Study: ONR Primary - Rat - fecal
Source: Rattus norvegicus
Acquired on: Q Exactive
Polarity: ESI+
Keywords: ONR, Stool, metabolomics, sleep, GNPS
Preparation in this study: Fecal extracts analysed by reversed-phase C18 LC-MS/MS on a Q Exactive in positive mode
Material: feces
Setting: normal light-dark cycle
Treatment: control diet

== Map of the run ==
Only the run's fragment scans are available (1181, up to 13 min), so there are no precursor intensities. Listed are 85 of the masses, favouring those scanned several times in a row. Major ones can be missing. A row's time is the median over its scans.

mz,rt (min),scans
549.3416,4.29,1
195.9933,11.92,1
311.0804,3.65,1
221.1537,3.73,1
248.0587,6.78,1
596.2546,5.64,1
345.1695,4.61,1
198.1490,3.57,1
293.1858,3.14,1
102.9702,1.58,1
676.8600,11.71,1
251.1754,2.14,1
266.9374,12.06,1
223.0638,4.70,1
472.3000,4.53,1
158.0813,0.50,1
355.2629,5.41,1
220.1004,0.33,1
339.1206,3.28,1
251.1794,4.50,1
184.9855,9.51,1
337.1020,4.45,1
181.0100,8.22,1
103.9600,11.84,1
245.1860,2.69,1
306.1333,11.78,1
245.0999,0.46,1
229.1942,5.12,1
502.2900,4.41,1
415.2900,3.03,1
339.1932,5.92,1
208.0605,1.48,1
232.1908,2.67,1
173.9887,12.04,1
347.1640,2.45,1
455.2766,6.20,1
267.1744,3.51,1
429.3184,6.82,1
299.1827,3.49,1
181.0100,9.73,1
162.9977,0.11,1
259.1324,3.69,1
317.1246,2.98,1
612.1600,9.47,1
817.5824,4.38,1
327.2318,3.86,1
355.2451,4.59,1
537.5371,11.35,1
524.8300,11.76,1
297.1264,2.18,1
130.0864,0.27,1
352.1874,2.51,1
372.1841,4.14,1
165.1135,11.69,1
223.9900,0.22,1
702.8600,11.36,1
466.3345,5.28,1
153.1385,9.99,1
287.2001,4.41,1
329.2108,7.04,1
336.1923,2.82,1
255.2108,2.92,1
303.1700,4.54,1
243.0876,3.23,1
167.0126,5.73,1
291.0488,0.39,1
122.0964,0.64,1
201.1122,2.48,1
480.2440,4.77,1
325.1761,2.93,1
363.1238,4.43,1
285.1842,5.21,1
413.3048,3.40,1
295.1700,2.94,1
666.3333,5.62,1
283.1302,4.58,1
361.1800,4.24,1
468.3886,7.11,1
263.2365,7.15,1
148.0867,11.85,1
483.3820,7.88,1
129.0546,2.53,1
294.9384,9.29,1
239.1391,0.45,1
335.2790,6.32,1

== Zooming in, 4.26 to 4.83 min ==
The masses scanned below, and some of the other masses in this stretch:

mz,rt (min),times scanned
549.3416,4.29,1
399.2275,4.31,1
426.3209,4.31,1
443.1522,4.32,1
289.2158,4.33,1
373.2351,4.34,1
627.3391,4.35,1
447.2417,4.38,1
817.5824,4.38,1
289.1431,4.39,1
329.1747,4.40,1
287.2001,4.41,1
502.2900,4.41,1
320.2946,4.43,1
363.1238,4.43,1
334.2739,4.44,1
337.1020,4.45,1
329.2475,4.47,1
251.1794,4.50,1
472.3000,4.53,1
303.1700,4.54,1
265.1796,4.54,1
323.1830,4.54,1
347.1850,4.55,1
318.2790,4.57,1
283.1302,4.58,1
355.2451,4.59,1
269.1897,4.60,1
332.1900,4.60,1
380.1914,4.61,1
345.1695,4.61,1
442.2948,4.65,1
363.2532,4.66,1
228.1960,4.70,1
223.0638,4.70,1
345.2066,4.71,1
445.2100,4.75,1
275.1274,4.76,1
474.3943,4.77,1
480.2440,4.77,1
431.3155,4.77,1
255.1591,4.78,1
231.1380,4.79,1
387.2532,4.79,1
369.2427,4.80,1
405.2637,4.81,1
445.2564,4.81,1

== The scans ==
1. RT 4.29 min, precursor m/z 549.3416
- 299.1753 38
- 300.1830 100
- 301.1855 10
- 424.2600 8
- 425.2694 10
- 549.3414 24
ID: Ion formula probably C32H45N4O4+. A better scan would help confirm this. Estimated probability 0.77.
Fragment ions: 299.1753 C18H23N2O2+; 300.1830 C18H24N2O2+•; 424.2600 C25H34N3O3+ loss of C7H11NO; 425.2694 C27H37O4+ loss of C5H8N4; 549.3414 precursor

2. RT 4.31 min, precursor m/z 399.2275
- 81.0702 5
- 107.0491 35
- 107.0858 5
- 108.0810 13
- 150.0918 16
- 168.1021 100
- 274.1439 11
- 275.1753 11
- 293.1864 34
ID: C23H31N2O4+; most likely C23H30N2O4 as [M+H]+. No structure assigned. Estimated probability 0.84.
Fragment ions: 81.0702 C6H9+; 107.0491 C7H7O+; 107.0858 C8H11+; 108.0810 C7H10N+; 150.0918 C9H12NO+; 168.1021 C9H14NO2+; 274.1439 C16H20NO3+ loss of C7H11NO; 275.1753 C16H23N2O2+ loss of C7H8O2; 293.1864 C16H25N2O3+ loss of C7H6O

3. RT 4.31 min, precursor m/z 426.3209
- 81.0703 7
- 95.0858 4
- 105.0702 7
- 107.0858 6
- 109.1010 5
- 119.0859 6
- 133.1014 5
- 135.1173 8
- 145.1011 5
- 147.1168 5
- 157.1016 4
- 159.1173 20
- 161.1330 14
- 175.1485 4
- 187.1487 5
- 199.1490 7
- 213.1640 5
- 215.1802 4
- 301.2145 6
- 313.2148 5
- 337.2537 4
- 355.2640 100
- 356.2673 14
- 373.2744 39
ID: [M+NH4]+ of C24H40O5, probably Muricholic acid, CC(CCC(=O)O)C1CCC2C3C(O)C(O)C4CC(O)CCC4(C)C3CCC12C. Estimated probability 0.71.
Fragment ions: 81.0703 C6H9+; 95.0858 C7H11+; 105.0702 C8H9+; 107.0858 C8H11+; 109.1010 C8H13+; 119.0859 C9H11+; 133.1014 C10H13+; 135.1173 C10H15+; 145.1011 C11H13+; 147.1168 C11H15+; 157.1016 C12H13+; 159.1173 C12H15+; 161.1330 C12H17+; 175.1485 C13H19+; 187.1487 C14H19+; 199.1490 C15H19+; 213.1640 C16H21+; 215.1802 C16H23+; 313.2148 C21H29O2+; 337.2537 C24H33O+; 355.2640 C24H35O2+; 373.2744 C24H37O3+ loss of 2 H2O + NH3
Ranked candidates for C24H40O5 [M+NH4]+: Muricholic acid, CC(CCC(=O)O)C1CCC2C3C(O)C(O)C4CC(O)CCC4(C)C3CCC12C, p=0.71; CC(CCC(=O)O)C1CCC2C3C(O)CC4CC(O)CCC4(C)C3C(O)CC12C, p=0.05; something else, p=0.24

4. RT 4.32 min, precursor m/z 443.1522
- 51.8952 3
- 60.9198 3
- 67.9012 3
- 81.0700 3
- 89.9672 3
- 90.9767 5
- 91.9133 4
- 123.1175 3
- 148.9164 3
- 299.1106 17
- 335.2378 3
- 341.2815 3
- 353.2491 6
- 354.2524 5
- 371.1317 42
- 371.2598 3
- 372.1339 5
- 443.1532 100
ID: C18H28NaO11+; most likely C18H28O11 as [M+Na]+. No structure assigned. Estimated probability 0.89. Class: Carboxylic acids and derivatives. Another ion of the same compound would help confirm this.
Fragment ions: 81.0700 C6H9+; 123.1175 C9H15+; 299.1106 C12H20NaO7+ loss of C6H8O4; 371.1317 C15H24NaO9+ loss of C3H4O2; 443.1532 precursor

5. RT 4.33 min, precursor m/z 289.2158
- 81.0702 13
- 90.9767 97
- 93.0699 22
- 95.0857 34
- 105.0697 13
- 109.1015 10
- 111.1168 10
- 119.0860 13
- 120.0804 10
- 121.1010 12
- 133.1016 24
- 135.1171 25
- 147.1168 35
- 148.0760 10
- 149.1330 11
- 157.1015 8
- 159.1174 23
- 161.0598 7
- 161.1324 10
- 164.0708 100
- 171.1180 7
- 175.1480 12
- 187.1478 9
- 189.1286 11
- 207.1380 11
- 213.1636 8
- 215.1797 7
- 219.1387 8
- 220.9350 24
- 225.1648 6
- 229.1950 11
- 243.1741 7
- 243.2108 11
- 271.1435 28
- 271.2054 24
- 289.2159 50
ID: Mass differences fit H2O to 271.2054, CH2O2 to 243.2108, C2H4O2 to 229.1950. Small ions: 171.1180 C13H15+, 161.1324 C12H17+, 159.1174 C12H15+, 157.1015 C12H13+, 149.1330 C11H17+, 147.1168 C11H15+, 135.1171 C10H15+, 133.1016 C10H13+, 121.1010 C9H13+, 119.0860 C9H11+, 111.1168 C8H15+, 109.1015 C8H13+, 105.0697 C8H9+, 95.0857 C7H11+, 93.0699 C7H9+, 81.0702 C6H9+. No formula scored well. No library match.

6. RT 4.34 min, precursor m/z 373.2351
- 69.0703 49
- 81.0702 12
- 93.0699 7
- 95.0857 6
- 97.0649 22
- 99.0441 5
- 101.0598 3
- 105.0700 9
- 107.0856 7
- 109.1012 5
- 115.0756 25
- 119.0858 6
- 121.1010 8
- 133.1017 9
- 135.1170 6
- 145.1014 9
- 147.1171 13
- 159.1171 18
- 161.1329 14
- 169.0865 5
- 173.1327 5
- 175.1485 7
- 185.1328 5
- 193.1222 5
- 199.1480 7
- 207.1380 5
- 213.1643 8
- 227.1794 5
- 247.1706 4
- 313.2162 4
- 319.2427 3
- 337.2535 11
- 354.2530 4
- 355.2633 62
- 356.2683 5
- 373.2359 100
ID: C21H34NaO4+; most likely C21H34O4 as [M+Na]+. No structure assigned. Another ion of the same compound would help confirm this. Estimated probability 0.86.
Fragment ions: 69.0703 C5H9+; 81.0702 C6H9+; 93.0699 C7H9+; 95.0857 C7H11+; 97.0649 C6H9O+; 99.0441 C5H7O2+; 101.0598 C5H9O2+; 105.0700 C8H9+; 107.0856 C8H11+; 109.1012 C8H13+; 115.0756 C6H11O2+; 119.0858 C9H11+; 121.1010 C9H13+; 133.1017 C10H13+; 135.1170 C10H15+; 145.1014 C11H13+; 147.1171 C11H15+; 159.1171 C12H15+; 161.1329 C12H17+; 169.0865 C9H13O3+; 173.1327 C13H17+; 175.1485 C13H19+ loss of C8H15NaO4; 185.1328 C14H17+; 193.1222 C12H17O2+ loss of C9H17NaO2; 199.1480 C15H19+; 207.1380 C13H19O2+ loss of C8H15NaO2; 213.1643 C16H21+; 227.1794 C17H23+; 247.1706 C16H23O2+ loss of C5H11NaO2; 313.2162 C21H29O2+; 373.2359 precursor

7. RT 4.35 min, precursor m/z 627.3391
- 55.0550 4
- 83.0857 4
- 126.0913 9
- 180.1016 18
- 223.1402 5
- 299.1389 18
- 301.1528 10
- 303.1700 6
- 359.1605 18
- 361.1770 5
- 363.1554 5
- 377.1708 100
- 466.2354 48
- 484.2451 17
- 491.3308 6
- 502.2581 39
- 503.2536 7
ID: Ion formula probably C33H47N4O8+. Estimated probability 0.63.
Fragment ions: 55.0550 C4H7+; 83.0857 C6H11+; 126.0913 C7H12NO+; 180.1016 C10H14NO2+; 223.1402 C7H19N4O4+; 299.1389 C17H19N2O3+; 303.1700 C17H23N2O3+; 359.1605 C19H23N2O5+; 361.1770 C19H25N2O5+; 363.1554 C18H23N2O6+; 377.1708 C19H25N2O6+; 484.2451 C26H34N3O6+ loss of C7H13NO2

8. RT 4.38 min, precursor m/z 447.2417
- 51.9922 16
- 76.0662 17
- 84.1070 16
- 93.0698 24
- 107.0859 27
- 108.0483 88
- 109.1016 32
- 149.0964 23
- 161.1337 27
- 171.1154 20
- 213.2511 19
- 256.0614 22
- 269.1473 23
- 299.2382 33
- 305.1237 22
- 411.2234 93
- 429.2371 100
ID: Small ions: 149.0964 C10H13O+, 109.1016 C8H13+, 107.0859 C8H11+, 93.0698 C7H9+. No formula scored well. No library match.

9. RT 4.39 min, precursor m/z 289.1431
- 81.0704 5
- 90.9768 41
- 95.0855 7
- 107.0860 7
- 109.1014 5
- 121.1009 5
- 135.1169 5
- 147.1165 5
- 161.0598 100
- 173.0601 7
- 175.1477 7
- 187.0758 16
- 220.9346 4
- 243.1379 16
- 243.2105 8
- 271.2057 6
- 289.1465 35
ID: C17H21O4+; most likely C17H20O4 as [M+H]+. No structure assigned. Estimated probability 0.74.
Fragment ions: 81.0704 C6H9+; 95.0855 C7H11+ loss of C10H10O4; 107.0860 C8H11+ loss of C9H10O4; 109.1014 C8H13+ loss of C9H8O4; 121.1009 C9H13+ loss of C8H8O4; 135.1169 C10H15+ loss of C7H6O4; 147.1165 C11H15+ loss of C6H6O4; 161.0598 C10H9O2+ loss of C7H12O2; 173.0601 C11H9O2+ loss of C6H12O2; 175.1477 C13H19+ loss of C4H2O4; 187.0758 C12H11O2+ loss of C5H10O2; 243.1379 C16H19O2+ loss of CH2O2; 289.1465 precursor
Ranked candidates for C17H20O4 [M+H]+: CC1(C(=O)O)CCCC2(C)c3ccc(O)cc3C(=O)CC12, p=0.37; something else, p=0.63

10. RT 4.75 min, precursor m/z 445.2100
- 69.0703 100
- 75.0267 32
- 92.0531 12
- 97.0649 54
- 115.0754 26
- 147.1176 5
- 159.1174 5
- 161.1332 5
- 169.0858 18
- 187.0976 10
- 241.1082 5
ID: Ion formula probably C21H33O10+. Estimated probability 0.70.
Fragment ions: 69.0703 C5H9+; 97.0649 C6H9O+; 115.0754 C6H11O2+; 147.1176 C11H15+; 159.1174 C12H15+; 161.1332 C12H17+; 169.0858 C9H13O3+; 187.0976 C9H15O4+; 241.1082 C12H17O5+

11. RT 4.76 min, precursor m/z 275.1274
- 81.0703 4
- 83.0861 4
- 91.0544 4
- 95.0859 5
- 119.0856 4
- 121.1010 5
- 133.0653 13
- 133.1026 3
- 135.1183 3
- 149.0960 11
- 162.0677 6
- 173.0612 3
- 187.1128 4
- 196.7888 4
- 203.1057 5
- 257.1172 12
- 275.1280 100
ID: Ion formula probably C16H19O4+. Estimated probability 0.89.
Fragment ions: 81.0703 C6H9+ loss of C10H10O4; 83.0861 C6H11+ loss of C10H8O4; 91.0544 C7H7+ loss of C9H12O4; 95.0859 C7H11+ loss of C9H8O4; 119.0856 C9H11+ loss of C7H8O4; 121.1010 C9H13+ loss of C7H6O4; 133.0653 C9H9O+ loss of C7H10O3; 149.0960 C10H13O+ loss of C6H6O3; 162.0677 C10H10O2+•; 187.1128 C13H15O+ loss of C3H4O3; 203.1057 C13H15O2+ loss of C3H4O2; 257.1172 C16H17O3+ loss of H2O; 275.1280 precursor

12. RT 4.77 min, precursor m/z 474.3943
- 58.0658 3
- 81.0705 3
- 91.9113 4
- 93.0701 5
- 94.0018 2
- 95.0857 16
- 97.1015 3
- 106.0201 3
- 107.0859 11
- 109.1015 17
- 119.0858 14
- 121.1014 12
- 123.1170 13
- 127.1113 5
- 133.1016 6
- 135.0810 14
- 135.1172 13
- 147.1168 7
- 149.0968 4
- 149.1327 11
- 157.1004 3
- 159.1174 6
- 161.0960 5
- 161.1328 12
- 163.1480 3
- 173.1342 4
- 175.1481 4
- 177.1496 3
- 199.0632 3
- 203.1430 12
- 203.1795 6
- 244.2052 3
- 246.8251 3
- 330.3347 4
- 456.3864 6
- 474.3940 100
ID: Ion formula C30H52NO3+; adduct and structure open. Estimated probability 1.00.
Fragment ions: 81.0705 C6H9+; 93.0701 C7H9+; 95.0857 C7H11+; 97.1015 C7H13+; 107.0859 C8H11+; 109.1015 C8H13+; 119.0858 C9H11+; 121.1014 C9H13+; 123.1170 C9H15+; 127.1113 C8H15O+; 133.1016 C10H13+; 135.0810 C9H11O+; 135.1172 C10H15+; 147.1168 C11H15+; 149.0968 C10H13O+; 149.1327 C11H17+; 157.1004 C12H13+; 159.1174 C12H15+; 161.0960 C11H13O+; 161.1328 C12H17+; 163.1480 C12H19+; 175.1481 C13H19+; 177.1496 C9H21O3+; 203.1430 C14H19O+; 203.1795 C15H23+; 244.2052 C17H26N+; 456.3864 C30H50NO2+ loss of H2O; 474.3940 precursor

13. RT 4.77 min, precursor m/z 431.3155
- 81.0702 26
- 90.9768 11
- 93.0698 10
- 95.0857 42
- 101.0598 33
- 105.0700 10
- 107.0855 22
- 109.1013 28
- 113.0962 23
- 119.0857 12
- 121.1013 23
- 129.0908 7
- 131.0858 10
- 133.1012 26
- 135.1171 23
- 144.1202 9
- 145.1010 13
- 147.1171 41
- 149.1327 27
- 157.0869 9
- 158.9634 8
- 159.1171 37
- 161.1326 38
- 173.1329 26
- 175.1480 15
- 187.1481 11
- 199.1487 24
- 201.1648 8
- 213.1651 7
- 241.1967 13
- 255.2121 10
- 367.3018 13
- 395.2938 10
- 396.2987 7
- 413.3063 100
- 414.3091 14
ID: Level 3: related to the [M+H-2H2O]+ ion of Muricholic acid, CC(CCC(=O)O)C1CCC2C3C(O)C(O)C4CC(O)CCC4(C)C3CCC12C, with +C3H6O (+58.0419 Da). That gives C27H43O4+. The link is tentative.
Fragment ions: 81.0702 C6H9+; 93.0698 C7H9+; 95.0857 C7H11+; 101.0598 C5H9O2+; 105.0700 C8H9+; 107.0855 C8H11+; 109.1013 C8H13+; 113.0962 C7H13O+; 119.0857 C9H11+; 121.1013 C9H13+; 131.0858 C10H11+; 133.1012 C10H13+; 135.1171 C10H15+; 145.1010 C11H13+; 147.1171 C11H15+; 149.1327 C11H17+; 157.0869 C8H13O3+; 159.1171 C12H15+; 161.1326 C12H17+; 173.1329 C13H17+; 175.1480 C13H19+; 187.1481 C14H19+; 199.1487 C15H19+; 213.1651 C16H21+; 241.1967 C18H25+ loss of C9H18O4; 255.2121 C19H27+ loss of C8H16O4; 395.2938 C27H39O2+ loss of 2 H2O; 413.3063 C27H41O3+ loss of H2O

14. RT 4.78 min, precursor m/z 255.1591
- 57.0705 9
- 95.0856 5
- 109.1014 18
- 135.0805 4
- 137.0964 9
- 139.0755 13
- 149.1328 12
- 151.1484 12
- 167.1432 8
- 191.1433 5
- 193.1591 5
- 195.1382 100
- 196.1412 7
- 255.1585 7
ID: Ion formula C14H23O4+; adduct and structure open. Estimated probability 0.99.
Fragment ions: 57.0705 C4H9+ loss of C10H14O4; 95.0856 C7H11+ loss of C7H12O4; 109.1014 C8H13+ loss of C6H10O4; 135.0805 C9H11O+ loss of C5H12O3; 137.0964 C9H13O+ loss of C5H10O3; 139.0755 C8H11O2+ loss of C6H12O2; 149.1328 C11H17+ loss of C3H6O4; 151.1484 C11H19+ loss of C3H4O4; 167.1432 C11H19O+ loss of C3H4O3; 191.1433 C13H19O+ loss of CH2O2 + H2O; 193.1591 C13H21O+ loss of CH2O3; 195.1382 C12H19O2+ loss of C2H4O2; 255.1585 precursor

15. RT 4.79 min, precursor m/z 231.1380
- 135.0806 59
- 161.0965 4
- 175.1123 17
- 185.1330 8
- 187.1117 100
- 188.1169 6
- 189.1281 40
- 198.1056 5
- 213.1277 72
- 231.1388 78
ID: Ion formula C15H19O2+; adduct and structure open. Estimated probability 1.00.
Fragment ions: 135.0806 C9H11O+ loss of C6H8O; 161.0965 C11H13O+ loss of C4H6O; 175.1123 C12H15O+ loss of C3H4O; 185.1330 C14H17+ loss of CH2O2; 187.1117 C13H15O+ loss of C2H4O; 189.1281 C13H17O+ loss of C2H2O; 213.1277 C15H17O+ loss of H2O; 231.1388 precursor

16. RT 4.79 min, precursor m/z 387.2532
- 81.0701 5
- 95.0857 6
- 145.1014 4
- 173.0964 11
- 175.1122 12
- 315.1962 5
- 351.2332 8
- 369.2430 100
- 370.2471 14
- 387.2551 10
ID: Level 3: related to the [M+H-2H2O]+ ion of Muricholic acid, CC(CCC(=O)O)C1CCC2C3C(O)C(O)C4CC(O)CCC4(C)C3CCC12C, with +O -H2 (+13.9793 Da). Ion formula C24H35O4+. The formula is firmer than the structure.
Fragment ions: 81.0701 C6H9+; 95.0857 C7H11+; 145.1014 C11H13+; 173.0964 C12H13O+; 175.1122 C12H15O+; 351.2332 C24H31O2+ loss of 2 H2O; 369.2430 C24H33O3+ loss of H2O; 387.2551 precursor

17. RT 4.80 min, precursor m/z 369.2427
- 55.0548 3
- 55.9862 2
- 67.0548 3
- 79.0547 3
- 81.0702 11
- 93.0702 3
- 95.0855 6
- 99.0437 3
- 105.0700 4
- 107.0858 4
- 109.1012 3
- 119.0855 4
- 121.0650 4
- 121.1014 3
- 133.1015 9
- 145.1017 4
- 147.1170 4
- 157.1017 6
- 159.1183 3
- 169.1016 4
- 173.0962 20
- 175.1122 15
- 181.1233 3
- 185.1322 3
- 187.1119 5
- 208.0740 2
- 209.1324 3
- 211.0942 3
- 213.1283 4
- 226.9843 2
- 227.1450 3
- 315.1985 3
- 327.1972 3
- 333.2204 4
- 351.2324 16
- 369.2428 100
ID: Ion formula C24H33O3+; adduct and structure open. Estimated probability 1.00. Class: Steroids and steroid derivatives. May be an in-source fragment.
Fragment ions: 55.0548 C4H7+; 67.0548 C5H7+; 79.0547 C6H7+; 81.0702 C6H9+; 93.0702 C7H9+; 95.0855 C7H11+; 99.0437 C5H7O2+; 105.0700 C8H9+; 107.0858 C8H11+; 109.1012 C8H13+; 119.0855 C9H11+; 121.0650 C8H9O+; 121.1014 C9H13+; 133.1015 C10H13+; 145.1017 C11H13+; 147.1170 C11H15+; 157.1017 C12H13+; 169.1016 C13H13+; 173.0962 C12H13O+ loss of C12H20O2; 175.1122 C12H15O+ loss of C12H18O2; 181.1233 C11H17O2+ loss of C13H16O; 185.1322 C14H17+ loss of C10H16O3; 187.1119 C13H15O+ loss of C11H18O2; 209.1324 C16H17+ loss of C8H16O3; 213.1283 C15H17O+ loss of C9H16O2; 327.1972 C21H27O3+ loss of C3H6; 333.2204 C24H29O+ loss of 2 H2O; 351.2324 C24H31O2+ loss of H2O; 369.2428 precursor

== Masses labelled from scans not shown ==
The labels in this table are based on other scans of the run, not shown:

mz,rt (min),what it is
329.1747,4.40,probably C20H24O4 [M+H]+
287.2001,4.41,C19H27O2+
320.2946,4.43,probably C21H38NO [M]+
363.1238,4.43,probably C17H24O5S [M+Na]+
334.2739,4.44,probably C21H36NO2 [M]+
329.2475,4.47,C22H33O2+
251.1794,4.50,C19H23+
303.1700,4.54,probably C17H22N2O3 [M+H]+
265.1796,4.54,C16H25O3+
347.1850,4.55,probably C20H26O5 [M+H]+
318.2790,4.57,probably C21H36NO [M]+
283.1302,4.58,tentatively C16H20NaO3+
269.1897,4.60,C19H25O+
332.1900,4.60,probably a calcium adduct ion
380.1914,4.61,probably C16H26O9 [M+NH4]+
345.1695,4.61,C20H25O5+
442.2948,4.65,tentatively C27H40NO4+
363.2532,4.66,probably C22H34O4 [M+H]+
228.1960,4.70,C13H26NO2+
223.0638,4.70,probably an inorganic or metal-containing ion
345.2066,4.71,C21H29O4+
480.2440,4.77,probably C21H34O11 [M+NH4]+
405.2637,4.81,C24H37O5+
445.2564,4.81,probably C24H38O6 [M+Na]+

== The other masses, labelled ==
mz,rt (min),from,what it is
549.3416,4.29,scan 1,tentatively C32H45N4O4+
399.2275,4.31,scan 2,probably C23H30N2O4 [M+H]+
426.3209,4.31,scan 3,"likely Muricholic acid, C24H40O5 [M+NH4]+"
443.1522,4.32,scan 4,probably C18H28O11 [M+Na]+
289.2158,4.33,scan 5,not assigned
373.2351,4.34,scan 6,probably C21H34O4 [M+Na]+
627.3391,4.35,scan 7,tentatively C33H47N4O8+
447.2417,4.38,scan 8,not assigned
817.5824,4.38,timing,probably [2M+H]+ of the molecule that gives 426.3209 (likely Muricholic acid)
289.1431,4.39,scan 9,probably C17H20O4 [M+H]+
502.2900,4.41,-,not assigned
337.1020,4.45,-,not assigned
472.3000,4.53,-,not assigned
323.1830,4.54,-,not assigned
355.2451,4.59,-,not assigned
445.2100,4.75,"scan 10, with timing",probably [M+H-H2O]+ of the molecule that gives 480.2440 (C21H34O11)
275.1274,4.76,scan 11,tentatively C16H19O4+
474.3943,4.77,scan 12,C30H52NO3+
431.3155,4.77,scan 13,C27H43O4+
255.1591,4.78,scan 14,C14H23O4+
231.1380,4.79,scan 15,C15H19O2+
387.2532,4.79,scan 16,C24H35O4+
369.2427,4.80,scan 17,C24H33O3+

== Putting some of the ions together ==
- At 4.31 min, 2 masses probably come from one molecule, likely Muricholic acid (C24H40O5): 426.3209 [M+NH4]+ and 817.5824 [2M+H]+.
- At 4.77 min, 2 masses probably come from one molecule, C21H34O11: 480.2440 [M+NH4]+ and 445.2100 [M+H-H2O]+.